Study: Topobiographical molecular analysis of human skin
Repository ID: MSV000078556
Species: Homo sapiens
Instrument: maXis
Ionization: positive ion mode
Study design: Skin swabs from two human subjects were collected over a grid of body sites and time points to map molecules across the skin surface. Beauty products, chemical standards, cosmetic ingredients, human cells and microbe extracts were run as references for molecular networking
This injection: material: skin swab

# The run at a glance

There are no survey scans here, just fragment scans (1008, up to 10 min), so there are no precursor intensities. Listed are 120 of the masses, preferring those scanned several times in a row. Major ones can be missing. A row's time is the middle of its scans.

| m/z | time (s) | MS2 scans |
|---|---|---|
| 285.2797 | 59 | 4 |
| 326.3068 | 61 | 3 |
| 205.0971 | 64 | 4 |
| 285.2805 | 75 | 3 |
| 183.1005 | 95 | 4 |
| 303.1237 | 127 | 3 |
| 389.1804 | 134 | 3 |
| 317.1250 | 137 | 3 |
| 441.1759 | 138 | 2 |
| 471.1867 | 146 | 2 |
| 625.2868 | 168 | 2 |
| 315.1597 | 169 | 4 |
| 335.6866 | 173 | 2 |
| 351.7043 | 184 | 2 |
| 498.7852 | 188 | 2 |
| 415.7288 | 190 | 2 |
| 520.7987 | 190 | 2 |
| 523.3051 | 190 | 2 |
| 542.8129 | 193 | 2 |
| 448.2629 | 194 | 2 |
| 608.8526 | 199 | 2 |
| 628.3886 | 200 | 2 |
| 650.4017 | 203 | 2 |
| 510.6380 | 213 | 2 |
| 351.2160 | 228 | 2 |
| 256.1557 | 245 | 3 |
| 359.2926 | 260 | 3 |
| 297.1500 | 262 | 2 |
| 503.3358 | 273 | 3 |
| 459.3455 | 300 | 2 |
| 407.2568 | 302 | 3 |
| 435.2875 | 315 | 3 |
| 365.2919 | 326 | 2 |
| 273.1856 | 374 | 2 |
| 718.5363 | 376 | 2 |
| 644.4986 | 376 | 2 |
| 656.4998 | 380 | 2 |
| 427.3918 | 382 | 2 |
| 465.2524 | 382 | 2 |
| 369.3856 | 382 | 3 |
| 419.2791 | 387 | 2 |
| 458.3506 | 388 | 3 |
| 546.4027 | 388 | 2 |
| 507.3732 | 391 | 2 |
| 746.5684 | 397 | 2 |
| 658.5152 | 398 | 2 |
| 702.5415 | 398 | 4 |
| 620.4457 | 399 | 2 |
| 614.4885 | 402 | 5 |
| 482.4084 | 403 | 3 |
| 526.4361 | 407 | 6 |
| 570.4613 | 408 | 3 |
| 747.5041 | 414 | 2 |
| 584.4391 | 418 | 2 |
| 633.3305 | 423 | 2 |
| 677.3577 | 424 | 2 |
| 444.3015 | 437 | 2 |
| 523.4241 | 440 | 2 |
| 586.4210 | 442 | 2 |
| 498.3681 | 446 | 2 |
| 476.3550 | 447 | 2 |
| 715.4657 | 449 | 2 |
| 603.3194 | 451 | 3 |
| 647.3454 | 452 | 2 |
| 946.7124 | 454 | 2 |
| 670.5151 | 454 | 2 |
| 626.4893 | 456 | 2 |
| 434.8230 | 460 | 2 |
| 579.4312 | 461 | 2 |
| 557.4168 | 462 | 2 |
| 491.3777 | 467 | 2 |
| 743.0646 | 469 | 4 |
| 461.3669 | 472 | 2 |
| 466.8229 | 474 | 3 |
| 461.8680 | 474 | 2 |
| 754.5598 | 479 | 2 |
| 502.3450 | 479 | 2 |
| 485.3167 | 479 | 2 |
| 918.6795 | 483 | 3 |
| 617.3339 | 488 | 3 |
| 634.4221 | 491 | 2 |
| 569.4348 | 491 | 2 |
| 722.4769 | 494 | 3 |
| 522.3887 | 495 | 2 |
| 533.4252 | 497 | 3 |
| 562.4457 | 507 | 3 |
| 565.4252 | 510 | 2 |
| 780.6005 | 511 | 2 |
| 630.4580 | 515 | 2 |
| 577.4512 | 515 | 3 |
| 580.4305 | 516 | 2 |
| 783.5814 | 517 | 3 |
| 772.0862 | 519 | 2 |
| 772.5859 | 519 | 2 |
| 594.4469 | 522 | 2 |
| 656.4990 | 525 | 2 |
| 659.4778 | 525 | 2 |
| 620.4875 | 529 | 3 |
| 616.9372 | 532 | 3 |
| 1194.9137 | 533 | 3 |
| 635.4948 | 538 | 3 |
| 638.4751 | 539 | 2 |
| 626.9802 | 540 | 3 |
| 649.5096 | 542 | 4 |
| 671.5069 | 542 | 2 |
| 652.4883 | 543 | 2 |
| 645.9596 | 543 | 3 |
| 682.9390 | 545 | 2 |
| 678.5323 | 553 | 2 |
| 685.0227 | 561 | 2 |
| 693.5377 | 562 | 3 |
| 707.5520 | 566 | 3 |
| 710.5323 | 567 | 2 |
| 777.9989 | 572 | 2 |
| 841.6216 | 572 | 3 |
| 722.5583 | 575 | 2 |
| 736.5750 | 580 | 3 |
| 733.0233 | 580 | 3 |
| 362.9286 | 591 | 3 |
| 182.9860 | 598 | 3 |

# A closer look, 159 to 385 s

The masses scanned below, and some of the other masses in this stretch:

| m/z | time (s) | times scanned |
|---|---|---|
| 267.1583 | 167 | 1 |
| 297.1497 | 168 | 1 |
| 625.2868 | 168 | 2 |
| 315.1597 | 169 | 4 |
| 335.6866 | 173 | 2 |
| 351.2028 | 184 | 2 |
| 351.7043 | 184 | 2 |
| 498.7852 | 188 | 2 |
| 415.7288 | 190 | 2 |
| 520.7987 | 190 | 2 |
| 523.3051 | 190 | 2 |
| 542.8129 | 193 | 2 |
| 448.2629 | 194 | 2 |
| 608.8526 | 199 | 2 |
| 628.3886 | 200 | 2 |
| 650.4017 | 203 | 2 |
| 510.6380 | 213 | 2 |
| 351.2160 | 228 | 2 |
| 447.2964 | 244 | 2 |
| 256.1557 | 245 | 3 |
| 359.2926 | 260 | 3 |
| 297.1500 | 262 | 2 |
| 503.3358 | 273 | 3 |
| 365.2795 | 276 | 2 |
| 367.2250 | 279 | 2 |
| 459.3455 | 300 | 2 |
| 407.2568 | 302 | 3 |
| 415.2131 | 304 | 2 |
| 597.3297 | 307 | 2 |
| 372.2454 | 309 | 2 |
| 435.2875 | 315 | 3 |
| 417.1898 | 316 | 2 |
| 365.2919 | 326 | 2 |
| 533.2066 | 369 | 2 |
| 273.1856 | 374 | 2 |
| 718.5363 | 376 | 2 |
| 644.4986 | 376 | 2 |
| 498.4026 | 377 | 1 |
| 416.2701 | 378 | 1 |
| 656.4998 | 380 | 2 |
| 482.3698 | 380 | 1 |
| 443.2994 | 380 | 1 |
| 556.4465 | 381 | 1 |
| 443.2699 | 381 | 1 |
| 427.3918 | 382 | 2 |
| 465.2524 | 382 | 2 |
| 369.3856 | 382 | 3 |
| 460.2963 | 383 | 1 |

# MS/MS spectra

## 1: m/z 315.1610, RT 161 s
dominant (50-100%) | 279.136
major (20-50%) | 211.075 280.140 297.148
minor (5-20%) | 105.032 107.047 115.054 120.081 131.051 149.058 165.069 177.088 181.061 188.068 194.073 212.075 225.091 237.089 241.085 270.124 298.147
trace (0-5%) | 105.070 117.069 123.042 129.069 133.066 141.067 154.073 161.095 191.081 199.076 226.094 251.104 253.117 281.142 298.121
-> Reads as metal adduct ion. Confidence 0.55.

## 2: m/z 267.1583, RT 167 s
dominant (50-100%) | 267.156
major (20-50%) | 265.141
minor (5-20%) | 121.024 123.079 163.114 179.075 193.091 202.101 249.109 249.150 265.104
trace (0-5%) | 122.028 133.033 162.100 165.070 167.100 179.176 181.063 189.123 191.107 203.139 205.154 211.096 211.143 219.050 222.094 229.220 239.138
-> Best ion formula, uncertain: C15H23O4+. This scan alone may not settle the call.

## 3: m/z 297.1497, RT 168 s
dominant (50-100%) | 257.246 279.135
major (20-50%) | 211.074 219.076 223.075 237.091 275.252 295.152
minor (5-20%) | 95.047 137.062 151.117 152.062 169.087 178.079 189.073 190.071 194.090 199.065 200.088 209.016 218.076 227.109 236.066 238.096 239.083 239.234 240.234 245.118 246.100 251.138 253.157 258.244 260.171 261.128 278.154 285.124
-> Best ion formula, uncertain: C19H21O3+. Some main peaks are unassigned, so the spectrum may be mixed.

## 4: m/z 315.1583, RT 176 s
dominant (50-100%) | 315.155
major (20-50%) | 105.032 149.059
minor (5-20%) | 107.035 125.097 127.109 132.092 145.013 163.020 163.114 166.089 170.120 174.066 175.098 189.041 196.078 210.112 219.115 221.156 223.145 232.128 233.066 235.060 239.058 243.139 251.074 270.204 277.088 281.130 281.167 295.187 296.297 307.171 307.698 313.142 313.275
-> Best ion formula, uncertain: C19H23O4+. This scan alone may not settle the call.

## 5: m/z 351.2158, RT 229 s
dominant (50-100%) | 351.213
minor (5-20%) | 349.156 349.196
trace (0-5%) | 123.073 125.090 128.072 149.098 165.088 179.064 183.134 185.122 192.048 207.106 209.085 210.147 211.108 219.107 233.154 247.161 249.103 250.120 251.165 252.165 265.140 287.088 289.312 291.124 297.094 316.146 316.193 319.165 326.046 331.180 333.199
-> Best ion formula, uncertain: C18H32NaO5+. This ion alone may not settle the call.

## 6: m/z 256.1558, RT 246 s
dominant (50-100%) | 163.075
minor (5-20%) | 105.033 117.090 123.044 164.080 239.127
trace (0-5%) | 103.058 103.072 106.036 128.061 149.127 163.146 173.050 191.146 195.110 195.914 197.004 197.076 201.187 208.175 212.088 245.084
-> Best ion formula, uncertain: C13H22NO4+. This scan alone may not settle the call. Confidence 0.74.
Peaks:
  m/z 239.127 C13H19O4+ (NH3 lost)
  m/z 163.146 C12H19+ (CH3NO4 lost)
  m/z 163.075 C10H11O2+
  m/z 123.044 C7H7O2+ (C6H15NO2 lost)
  m/z 117.090 C6H13O2+ (C7H9NO2 lost)
  m/z 105.033 C7H5O+

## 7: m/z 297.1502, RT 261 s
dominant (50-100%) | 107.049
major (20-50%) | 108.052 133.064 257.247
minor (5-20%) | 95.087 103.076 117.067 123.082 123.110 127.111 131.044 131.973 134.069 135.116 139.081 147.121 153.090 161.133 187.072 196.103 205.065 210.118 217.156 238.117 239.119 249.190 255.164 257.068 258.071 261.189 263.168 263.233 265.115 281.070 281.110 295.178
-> Best ion formula, uncertain: C19H21O3+. Confidence 0.77.
Peaks:
  m/z 161.133 C12H17+ (C7H4O3 lost)
  m/z 153.090 C9H13O2+ (C10H8O lost)
  m/z 135.116 C10H15+ (C9H6O3 lost)
  m/z 133.064 C9H9O+ (C10H12O2 lost)
  m/z 127.111 C8H15O+ (C11H6O2 lost)
  m/z 123.082 C8H11O+ (C11H10O2 lost)
  m/z 107.049 C7H7O+ (C12H14O2 lost)
  m/z 103.076 C5H11O2+ (C14H10O lost)
Chance of each structure for C19H20O3 [M+H]+:
  Platyphyllenone, O=C(C=CCCc1ccc(O)cc1)CCc1ccc(O)cc1, p=15%
  other, p=85%

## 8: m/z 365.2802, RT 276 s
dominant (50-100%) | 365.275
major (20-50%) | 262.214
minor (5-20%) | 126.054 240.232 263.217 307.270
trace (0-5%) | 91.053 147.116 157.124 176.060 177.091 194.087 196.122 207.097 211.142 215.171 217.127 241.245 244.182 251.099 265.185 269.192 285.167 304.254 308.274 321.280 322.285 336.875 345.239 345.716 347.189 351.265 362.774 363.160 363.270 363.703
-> Tentatively Lauramidopropyl betaine, CCCCCCCCCCCC(=O)NCCC[N+](C)(C)CC(=O)[O-] or a related isomer (C19H38N2O3, [M+Na]+). This scan alone may not settle the call. Confidence 0.50.
Peaks:
  m/z 365.275 precursor
  m/z 265.185 C13H26N2NaO2+ (C6H12O lost)
  m/z 240.232 C15H30NO+ (C4H8NNaO2 lost)
  m/z 207.097 C10H16NaO3+ (C9H22N2 lost)
  m/z 177.091 C11H13O2+
  m/z 147.116 C11H15+

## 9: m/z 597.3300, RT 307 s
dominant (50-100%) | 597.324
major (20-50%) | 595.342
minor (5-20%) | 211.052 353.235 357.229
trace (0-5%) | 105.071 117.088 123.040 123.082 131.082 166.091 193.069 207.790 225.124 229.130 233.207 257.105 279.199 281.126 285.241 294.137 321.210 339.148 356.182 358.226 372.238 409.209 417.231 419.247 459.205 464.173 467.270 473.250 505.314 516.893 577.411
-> Best ion formula, uncertain: C29H50NaO11+. This ion alone may not settle the call.

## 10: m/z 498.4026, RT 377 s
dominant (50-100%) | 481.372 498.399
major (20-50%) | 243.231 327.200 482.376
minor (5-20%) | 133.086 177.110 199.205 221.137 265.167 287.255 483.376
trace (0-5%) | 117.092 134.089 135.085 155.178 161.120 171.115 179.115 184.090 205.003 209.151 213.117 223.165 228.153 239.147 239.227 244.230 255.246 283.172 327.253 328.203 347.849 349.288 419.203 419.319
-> Ion C25H56NO8+, likely [M+NH4]+ of C25H52O8; structure open. Confidence 0.87.
Peaks:
  m/z 498.399 precursor
  m/z 481.372 C25H53O8+ (NH3 lost)
  m/z 327.200 C14H31O8+ (C11H25N lost)
  m/z 243.231 C15H31O2+
  m/z 221.137 C10H21O5+
  m/z 199.205 C13H27O+
  m/z 177.110 C8H17O4+
  m/z 133.086 C6H13O3+
Chance of each structure for C25H52O8 [M+NH4]+:
  CCCCCCCCCCCOCCOCCOCCOCCOCCOCCOCCO, p=50%
  other, p=50%

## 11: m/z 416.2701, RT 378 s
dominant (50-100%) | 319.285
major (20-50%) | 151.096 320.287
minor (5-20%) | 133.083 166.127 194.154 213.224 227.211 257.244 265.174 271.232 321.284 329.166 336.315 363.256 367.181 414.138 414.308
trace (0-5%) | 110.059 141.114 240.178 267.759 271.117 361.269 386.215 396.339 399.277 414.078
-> Tentatively 2-[2-(2-dodecoxyethoxy)ethoxy]ethyl hydrogen sulfate, CCCCCCCCCCCCOCCOCCOCCOS(=O)(=O)O or a related isomer (C18H38O7S, [M+NH4]+). Confidence 0.59.
Peaks:
  m/z 386.215 C16H36NO7S+ (C2H6 lost)
  m/z 319.285 C18H39O4+ (H3NO3S lost)
  m/z 271.117 C10H23O6S+ (C8H19NO lost)
  m/z 257.244 C16H33O2+
  m/z 194.154 C12H20NO+
  m/z 151.096 C6H15O4+
  m/z 133.083 C6H13O3+

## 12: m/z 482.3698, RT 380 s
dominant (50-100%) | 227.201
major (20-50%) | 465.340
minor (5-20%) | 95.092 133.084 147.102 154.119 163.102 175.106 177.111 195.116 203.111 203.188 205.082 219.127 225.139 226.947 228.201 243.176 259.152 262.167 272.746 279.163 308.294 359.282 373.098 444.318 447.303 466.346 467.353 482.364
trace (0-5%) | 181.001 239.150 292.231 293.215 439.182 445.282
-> Tentatively CCCCCCCCCCCC(=O)OCCOCCOCCOCCOCCOCCO or a related isomer (C24H48O8, [M+NH4]+). This scan alone may not settle the call. Confidence 0.69.
Peaks:
  m/z 482.364 precursor
  m/z 465.340 C24H49O8+ (NH3 lost)
  m/z 262.167 C12H24NO5+
  m/z 259.152 C13H23O5+
  m/z 227.201 C14H27O2+
  m/z 205.082 C12H13O3+
  m/z 195.116 C15H15+
  m/z 177.111 C8H17O4+
  m/z 147.102 C7H15O3+
  m/z 133.084 C6H13O3+

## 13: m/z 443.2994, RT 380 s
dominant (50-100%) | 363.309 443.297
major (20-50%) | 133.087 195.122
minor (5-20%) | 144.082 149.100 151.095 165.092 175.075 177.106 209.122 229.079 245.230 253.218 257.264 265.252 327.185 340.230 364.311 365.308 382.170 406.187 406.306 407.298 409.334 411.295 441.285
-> Ion C22H44NaO7+, likely [M+Na]+ of C22H44O7; structure open. This ion alone may not settle the call. Confidence 0.88.
Peaks:
  m/z 443.297 precursor
  m/z 407.298 C21H43O7+ (CHNa lost)
  m/z 363.309 C20H43O5+ (C2HNaO2 lost)
  m/z 253.218 C16H29O2+
  m/z 195.122 C8H19O5+
  m/z 175.075 C11H11O2+
  m/z 151.095 C6H15O4+
  m/z 133.087 C6H13O3+

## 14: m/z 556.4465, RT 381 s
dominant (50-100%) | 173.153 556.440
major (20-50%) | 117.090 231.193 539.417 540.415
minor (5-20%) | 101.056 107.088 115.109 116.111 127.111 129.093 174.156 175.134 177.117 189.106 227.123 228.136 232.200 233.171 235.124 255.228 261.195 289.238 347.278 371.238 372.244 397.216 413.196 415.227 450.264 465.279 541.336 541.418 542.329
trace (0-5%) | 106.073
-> Best ion formula, uncertain: C28H62NO9+. This scan alone may not settle the call. Confidence 0.62.
Peaks:
  m/z 556.440 precursor
  m/z 539.417 C28H59O9+ (NH3 lost)
  m/z 255.228 C16H31O2+
  m/z 233.171 C12H25O4+
  m/z 231.193 C13H27O3+
  m/z 228.136 C15H18NO+
  m/z 173.153 C10H21O2+
  m/z 127.111 C8H15O+
  m/z 117.090 C6H13O2+
Chance of each structure for C28H58O9 [M+NH4]+:
  Octaethylene glycol monododecyl ether, CCCCCCCCCCCCOCCOCCOCCOCCOCCOCCOCCOCCO, p=26%
  other, p=74%

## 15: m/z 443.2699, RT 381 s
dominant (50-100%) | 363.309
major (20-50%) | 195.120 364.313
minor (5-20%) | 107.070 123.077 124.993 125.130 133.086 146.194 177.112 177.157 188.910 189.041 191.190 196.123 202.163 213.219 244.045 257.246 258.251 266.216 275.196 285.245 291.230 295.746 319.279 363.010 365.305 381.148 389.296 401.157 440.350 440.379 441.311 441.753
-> Best ion formula, uncertain: C20H43O8S+. Confidence 0.58.
Peaks:
  m/z 363.309 C20H43O5+ (SO3 lost)
  m/z 291.230 C19H31O2+
  m/z 275.196 C18H27O2+
  m/z 257.246 C16H33O2+ (C4H10O6S lost)
  m/z 213.219 C14H29O+
  m/z 177.112 C8H17O4+
  m/z 133.086 C6H13O3+
  m/z 125.130 C9H17+
  m/z 107.070 C4H11O3+
Chance of each structure for C20H42O8S [M+H]+:
  CCCCCCCCCCCCOCCOCCOCCOCCOS(=O)(=O)O, p=38%
  other, p=62%

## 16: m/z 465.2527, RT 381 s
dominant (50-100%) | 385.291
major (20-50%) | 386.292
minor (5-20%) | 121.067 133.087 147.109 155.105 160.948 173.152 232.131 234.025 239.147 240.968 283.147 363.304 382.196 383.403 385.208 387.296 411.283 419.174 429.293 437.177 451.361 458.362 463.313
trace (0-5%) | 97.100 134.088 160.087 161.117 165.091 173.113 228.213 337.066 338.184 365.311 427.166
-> Tentatively CCCCCCCCCCCCOCCOCCOCCOCCOS(=O)(=O)O or a related isomer (C20H42O8S, [M+Na]+). This scan alone may not settle the call. Confidence 0.57.
Peaks:
  m/z 385.291 C20H42NaO5+ (SO3 lost)
  m/z 173.152 C10H21O2+
  m/z 165.091 C10H13O2+
  m/z 161.117 C8H17O3+
  m/z 133.087 C6H13O3+
  m/z 121.067 C5H13OS+
  m/z 97.100 C7H13+

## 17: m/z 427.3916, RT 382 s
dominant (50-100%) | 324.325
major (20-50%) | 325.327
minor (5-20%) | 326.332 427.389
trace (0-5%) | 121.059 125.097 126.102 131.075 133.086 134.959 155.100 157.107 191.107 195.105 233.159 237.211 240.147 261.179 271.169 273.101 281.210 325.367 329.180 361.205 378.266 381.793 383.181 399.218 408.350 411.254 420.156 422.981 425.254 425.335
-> Tentatively carboxymethyl-dimethyl-[3-(octadecanoylamino)propyl]azanium, CCCCCCCCCCCCCCCCCC(=O)NCCC[N+](C)(C)CC(=O)[O-] or a related isomer (C25H50N2O3, [M+H]+). Confidence 0.56.
Peaks:
  m/z 427.389 precursor
  m/z 324.325 C21H42NO+ (C4H9NO2 lost)

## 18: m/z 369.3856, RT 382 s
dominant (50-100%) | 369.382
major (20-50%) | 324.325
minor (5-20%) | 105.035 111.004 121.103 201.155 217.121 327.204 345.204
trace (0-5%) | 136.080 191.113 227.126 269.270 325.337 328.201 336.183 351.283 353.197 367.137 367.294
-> Ion formula C23H49N2O+; adduct and structure open. This scan alone may not settle the call.

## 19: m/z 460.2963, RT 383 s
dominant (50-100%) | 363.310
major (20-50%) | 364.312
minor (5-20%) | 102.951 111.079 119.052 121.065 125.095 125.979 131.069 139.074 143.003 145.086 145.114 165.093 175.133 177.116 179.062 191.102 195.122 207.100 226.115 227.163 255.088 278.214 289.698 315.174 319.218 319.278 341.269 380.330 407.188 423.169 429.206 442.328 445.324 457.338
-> Elutes with scan 16, and the two masses fit one molecule, C20H42O8S, as [M+Na]+ there and [M+NH4]+ here. That would make the ion C20H46NO8S+.
Peaks:
  m/z 363.310 C20H43O5+ (H3NO3S lost)
  m/z 278.214 C14H32NO2S+ (C6H14O6 lost)
  m/z 227.163 C13H23O3+
  m/z 207.100 C12H15O3+
  m/z 195.122 C8H19O5+
  m/z 175.133 C9H19O3+
  m/z 165.093 C7H17O2S+
  m/z 145.086 C7H13O3+
  m/z 139.074 C8H11O2+
  m/z 131.069 C6H11O3+
  m/z 125.095 C8H13O+
  m/z 121.065 C8H9O+
  m/z 119.052 C5H11OS+
  m/z 111.079 C7H11O+
Chance of each structure for C20H42O8S [M+NH4]+:
  CCCCCCCCCCCCOCCOCCOCCOCCOS(=O)(=O)O, p=39%
  other, p=61%

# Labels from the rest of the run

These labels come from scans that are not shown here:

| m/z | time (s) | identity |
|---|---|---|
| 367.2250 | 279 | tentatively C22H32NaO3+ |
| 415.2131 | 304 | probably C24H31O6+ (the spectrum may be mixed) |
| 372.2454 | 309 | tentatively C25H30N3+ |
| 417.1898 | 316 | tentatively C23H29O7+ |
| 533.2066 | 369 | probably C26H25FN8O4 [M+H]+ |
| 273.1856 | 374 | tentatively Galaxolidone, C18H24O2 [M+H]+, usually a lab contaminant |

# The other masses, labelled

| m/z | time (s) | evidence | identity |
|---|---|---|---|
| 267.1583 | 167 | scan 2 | tentatively C15H23O4+ |
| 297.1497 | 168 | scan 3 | tentatively C19H21O3+ (the spectrum may be mixed) |
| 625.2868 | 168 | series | likely a PEG-type polymer or detergent, in a series 44.026 Da apart in neutral mass |
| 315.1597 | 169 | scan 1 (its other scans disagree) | probably a metal adduct ion |
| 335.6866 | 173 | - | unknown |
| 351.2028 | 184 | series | likely a PEG-type polymer or detergent, in a series 44.026 Da apart in neutral mass |
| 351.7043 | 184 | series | likely a PEG-type polymer or detergent, in a series 44.026 Da apart in neutral mass |
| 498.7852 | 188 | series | likely a PEG-type polymer or detergent, in a series 44.026 Da apart in neutral mass |
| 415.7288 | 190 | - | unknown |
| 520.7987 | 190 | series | likely a PEG-type polymer or detergent, in a series 44.026 Da apart in neutral mass |
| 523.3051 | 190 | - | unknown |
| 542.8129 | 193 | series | likely a PEG-type polymer or detergent, in a series 44.026 Da apart in neutral mass |
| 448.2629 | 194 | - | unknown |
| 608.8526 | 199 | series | likely a PEG-type polymer or detergent, in a series 44.026 Da apart in neutral mass |
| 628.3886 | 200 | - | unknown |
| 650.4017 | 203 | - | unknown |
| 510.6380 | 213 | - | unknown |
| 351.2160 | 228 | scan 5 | tentatively C18H32NaO5+ |
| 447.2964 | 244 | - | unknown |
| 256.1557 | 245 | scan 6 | tentatively C13H22NO4+ |
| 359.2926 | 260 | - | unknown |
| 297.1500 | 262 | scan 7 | tentatively C19H21O3+ |
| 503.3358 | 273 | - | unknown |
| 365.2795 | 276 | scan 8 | tentatively Lauramidopropyl betaine or an isomer, C19H38N2O3 [M+Na]+, usually a lab contaminant |
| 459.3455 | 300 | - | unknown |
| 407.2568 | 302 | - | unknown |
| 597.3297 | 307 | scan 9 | tentatively C29H50NaO11+ |
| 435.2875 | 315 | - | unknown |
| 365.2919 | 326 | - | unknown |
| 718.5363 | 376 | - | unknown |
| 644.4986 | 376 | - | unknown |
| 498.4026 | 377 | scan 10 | probably C25H52O8 [M+NH4]+ |
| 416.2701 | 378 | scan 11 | tentatively 2-[2-(2-dodecoxyethoxy)ethoxy]ethyl hydrogen sulfate or an isomer, C18H38O7S [M+NH4]+, usually a lab contaminant |
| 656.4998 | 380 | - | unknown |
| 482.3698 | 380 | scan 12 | tentatively CCCCCCCCCCCC(=O)OCCOCCOCCOCCOCCOCCO or an isomer, C24H48O8 [M+NH4]+, usually a lab contaminant |
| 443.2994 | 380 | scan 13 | probably C22H44O7 [M+Na]+ |
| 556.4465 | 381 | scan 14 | tentatively C28H62NO9+ |
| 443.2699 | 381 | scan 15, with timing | probably [M+H]+ of the molecule that gives 465.2524 (tentatively CCCCCCCCCCCCOCCOCCOCCOCCOS(=O)(=O)O or an isomer), usually a lab contaminant |
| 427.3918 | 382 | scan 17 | tentatively carboxymethyl-dimethyl-[3-(octadecanoylamino)propyl]azanium or an isomer, C25H50N2O3 [M+H]+, usually a lab contaminant |
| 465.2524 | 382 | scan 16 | tentatively CCCCCCCCCCCCOCCOCCOCCOCCOS(=O)(=O)O or an isomer, C20H42O8S [M+Na]+, usually a lab contaminant |
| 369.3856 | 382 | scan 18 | probably C23H49N2O+ |
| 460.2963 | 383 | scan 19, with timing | probably [M+NH4]+ of the molecule that gives 465.2524 (tentatively CCCCCCCCCCCCOCCOCCOCCOCCOS(=O)(=O)O or an isomer), usually a lab contaminant |

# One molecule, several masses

- At 382 s, 3 masses probably come from one molecule, tentatively CCCCCCCCCCCCOCCOCCOCCOCCOS(=O)(=O)O or an isomer (C20H42O8S), usually a lab contaminant: 465.2524 [M+Na]+, 443.2699 [M+H]+ and 460.2963 [M+NH4]+.